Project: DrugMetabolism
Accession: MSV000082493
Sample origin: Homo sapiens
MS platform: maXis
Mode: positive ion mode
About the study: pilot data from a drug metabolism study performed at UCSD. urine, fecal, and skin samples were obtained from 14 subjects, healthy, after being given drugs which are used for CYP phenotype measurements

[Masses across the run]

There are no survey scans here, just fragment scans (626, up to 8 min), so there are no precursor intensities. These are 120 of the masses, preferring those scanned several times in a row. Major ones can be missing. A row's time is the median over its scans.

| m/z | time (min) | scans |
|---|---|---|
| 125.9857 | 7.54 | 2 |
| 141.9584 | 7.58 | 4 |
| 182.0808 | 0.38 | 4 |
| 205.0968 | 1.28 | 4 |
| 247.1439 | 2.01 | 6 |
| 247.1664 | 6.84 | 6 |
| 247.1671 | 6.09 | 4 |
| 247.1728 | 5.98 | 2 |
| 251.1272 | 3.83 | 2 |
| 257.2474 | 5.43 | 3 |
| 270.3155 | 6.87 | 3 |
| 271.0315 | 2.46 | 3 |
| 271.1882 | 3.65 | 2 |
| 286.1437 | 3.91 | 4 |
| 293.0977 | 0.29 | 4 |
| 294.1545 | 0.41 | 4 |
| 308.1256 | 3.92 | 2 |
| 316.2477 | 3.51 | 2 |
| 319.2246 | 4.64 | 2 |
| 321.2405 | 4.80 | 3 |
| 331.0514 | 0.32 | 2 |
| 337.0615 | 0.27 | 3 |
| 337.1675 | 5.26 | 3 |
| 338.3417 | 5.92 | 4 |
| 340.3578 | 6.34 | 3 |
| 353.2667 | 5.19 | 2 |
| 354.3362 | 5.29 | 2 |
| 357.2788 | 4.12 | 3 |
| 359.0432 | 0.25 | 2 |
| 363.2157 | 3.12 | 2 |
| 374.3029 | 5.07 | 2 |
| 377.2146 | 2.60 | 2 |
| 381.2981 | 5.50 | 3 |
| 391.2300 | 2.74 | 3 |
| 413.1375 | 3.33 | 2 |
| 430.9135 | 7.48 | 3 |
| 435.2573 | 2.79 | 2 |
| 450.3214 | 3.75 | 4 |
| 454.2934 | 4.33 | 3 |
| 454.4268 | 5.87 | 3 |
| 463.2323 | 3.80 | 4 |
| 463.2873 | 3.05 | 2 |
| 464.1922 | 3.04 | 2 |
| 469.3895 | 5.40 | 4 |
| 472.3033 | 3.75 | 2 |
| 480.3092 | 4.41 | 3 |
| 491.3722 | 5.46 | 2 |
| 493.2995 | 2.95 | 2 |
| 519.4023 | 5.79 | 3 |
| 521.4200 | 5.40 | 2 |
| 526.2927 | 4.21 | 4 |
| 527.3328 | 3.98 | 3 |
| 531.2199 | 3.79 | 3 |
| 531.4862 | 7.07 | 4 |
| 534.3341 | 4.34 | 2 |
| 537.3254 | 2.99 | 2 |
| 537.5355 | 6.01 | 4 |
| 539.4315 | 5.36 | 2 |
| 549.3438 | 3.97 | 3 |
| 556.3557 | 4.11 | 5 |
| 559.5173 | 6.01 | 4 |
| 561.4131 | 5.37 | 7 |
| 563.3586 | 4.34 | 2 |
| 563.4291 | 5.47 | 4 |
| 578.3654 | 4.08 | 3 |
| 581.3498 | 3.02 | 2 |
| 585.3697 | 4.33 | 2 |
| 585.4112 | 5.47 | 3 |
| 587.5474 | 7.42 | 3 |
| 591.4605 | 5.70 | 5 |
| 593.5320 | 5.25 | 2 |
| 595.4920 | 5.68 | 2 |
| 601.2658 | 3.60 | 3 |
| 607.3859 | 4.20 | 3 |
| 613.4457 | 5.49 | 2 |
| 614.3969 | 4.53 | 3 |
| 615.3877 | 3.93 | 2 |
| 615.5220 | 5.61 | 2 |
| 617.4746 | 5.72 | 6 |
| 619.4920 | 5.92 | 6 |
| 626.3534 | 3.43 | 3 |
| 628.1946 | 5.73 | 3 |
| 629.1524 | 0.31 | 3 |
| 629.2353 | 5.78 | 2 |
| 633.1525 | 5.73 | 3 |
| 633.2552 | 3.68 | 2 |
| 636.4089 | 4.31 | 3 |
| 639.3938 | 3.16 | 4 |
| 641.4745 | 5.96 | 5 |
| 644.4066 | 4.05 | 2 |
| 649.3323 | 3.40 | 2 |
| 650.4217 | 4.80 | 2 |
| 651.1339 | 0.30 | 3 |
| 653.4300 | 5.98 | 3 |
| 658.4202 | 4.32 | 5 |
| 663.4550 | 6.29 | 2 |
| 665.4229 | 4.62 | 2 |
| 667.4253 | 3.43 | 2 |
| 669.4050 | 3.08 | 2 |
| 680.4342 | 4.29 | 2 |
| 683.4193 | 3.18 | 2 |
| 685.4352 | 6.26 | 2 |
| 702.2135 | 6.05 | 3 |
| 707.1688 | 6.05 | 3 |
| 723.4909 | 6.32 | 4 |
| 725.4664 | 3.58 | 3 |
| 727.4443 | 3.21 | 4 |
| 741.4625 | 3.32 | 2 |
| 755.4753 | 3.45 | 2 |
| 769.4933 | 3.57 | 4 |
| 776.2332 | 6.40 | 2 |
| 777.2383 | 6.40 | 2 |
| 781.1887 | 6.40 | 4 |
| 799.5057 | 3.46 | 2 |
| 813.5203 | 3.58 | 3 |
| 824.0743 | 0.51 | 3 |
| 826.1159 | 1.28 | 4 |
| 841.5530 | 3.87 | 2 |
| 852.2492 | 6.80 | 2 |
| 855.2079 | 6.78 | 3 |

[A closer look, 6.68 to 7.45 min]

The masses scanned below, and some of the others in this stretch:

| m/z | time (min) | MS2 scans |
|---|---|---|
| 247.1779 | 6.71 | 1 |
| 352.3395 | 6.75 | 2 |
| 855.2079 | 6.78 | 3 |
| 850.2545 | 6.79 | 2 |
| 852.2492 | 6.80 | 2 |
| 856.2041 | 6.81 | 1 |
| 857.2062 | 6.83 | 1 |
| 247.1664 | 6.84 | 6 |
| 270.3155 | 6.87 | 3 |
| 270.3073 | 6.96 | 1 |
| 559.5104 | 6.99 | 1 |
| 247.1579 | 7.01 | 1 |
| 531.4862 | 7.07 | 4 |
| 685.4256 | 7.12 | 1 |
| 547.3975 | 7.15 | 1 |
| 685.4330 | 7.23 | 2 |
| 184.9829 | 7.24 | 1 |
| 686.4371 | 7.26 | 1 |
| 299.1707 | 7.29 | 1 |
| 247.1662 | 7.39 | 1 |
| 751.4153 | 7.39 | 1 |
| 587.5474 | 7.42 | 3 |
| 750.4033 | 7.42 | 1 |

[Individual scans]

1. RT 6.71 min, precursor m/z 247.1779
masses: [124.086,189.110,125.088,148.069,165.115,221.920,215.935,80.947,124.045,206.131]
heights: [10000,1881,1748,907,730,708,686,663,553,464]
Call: Candidate ion formulas, none certain: C15H23N2O+, score 0.12. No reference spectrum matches.

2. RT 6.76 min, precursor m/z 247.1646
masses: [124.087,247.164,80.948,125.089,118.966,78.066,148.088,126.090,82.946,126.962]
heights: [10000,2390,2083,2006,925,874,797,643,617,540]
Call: Best ion formula, uncertain: C12H19N6+. This scan alone may not settle the call.
Fragment ions:
  247.164 C12H19N6+ (precursor)
  148.088 C8H10N3+ loss of C4H9N3
  124.087 C6H10N3+

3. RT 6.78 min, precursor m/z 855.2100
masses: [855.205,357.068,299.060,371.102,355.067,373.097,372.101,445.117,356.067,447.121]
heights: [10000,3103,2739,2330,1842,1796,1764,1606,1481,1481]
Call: Reads as siloxane background ion. This scan alone may not settle the call.

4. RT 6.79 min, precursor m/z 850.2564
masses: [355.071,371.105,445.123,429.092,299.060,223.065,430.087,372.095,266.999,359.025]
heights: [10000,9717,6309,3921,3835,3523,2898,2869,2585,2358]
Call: Reads as siloxane background ion. This scan alone may not settle the call.

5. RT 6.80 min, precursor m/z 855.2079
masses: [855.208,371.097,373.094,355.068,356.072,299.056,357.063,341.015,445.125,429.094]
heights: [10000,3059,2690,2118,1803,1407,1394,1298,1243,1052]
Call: Reads as siloxane background ion. This scan alone may not settle the call.

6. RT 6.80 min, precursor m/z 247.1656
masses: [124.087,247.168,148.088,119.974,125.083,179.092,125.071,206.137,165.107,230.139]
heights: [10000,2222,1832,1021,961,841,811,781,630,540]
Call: Best ion formula, uncertain: C12H19N6+. This scan alone may not settle the call.
Fragment ions:
  247.168 C12H19N6+ (precursor)
  230.139 C12H16N5+ loss of NH3
  148.088 C8H10N3+ loss of C4H9N3
  125.083 C5H9N4+
  124.087 C6H10N3+

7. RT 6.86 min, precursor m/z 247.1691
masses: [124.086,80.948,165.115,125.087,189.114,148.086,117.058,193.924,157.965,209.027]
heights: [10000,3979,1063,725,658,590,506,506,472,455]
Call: Best ion formula, uncertain: C12H19N6+. This scan alone may not settle the call.
Fragment ions:
  189.114 C10H13N4+ loss of C2H6N2
  148.086 C8H10N3+ loss of C4H9N3
  124.086 C6H10N3+

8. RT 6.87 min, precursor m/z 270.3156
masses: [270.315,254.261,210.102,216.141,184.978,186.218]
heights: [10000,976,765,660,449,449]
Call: Best ion formula, uncertain: C18H40N+.

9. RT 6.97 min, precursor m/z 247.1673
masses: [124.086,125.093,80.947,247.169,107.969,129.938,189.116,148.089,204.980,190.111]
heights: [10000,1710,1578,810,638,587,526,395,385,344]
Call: The ion is C12H19N6+. This scan alone may not settle the call.
Fragment ions:
  124.086 C6H10N3+

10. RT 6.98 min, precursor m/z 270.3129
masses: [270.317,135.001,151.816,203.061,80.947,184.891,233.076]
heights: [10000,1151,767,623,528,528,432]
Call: Best ion formula, uncertain: C18H40N+. This scan alone may not settle the call.

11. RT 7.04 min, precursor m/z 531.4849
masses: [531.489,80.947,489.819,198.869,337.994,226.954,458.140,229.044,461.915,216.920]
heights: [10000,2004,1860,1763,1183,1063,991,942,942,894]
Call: The ion is C32H64N2NaO2+. This ion alone may not settle the call.

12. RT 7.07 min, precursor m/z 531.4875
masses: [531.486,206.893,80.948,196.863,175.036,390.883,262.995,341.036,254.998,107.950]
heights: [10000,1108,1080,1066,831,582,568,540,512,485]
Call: The ion is C32H64N2NaO2+. This ion alone may not settle the call.

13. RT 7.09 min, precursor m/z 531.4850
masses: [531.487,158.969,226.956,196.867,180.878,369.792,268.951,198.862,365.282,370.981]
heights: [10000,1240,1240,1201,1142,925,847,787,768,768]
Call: The ion is C32H64N2NaO2+. This ion alone may not settle the call.

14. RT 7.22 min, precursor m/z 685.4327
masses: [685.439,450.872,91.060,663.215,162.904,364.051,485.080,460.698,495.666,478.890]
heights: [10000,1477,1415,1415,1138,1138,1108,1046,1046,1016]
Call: Best ion formula, uncertain: C42H63NaO4P+. This ion alone may not settle the call.

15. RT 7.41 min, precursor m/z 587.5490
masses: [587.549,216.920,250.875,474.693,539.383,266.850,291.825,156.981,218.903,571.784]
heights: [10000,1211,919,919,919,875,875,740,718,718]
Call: The ion is C36H72N2NaO2+. This ion alone may not settle the call.

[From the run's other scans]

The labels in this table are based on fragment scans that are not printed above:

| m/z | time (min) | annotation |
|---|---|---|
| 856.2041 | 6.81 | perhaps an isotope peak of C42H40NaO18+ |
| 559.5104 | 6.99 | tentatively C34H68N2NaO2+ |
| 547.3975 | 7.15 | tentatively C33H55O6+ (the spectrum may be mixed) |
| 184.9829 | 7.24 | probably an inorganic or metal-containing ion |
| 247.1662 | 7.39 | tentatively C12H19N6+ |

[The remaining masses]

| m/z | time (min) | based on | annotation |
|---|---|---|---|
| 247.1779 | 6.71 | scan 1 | unassigned |
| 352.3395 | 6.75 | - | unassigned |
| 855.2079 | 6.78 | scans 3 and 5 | probably a siloxane background ion |
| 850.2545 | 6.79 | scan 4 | probably a siloxane background ion |
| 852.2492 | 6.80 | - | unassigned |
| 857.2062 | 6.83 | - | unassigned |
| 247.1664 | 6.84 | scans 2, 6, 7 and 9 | tentatively C12H19N6+ |
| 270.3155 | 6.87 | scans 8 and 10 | tentatively C18H40N+ |
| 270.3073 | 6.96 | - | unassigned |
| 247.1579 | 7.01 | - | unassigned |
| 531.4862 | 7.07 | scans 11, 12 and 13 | probably C32H64N2NaO2+ |
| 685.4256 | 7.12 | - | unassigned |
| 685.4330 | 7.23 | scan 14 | tentatively C42H63NaO4P+ |
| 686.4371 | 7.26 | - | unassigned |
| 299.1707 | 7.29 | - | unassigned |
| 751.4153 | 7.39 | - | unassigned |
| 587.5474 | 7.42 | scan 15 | probably C36H72N2NaO2+ |
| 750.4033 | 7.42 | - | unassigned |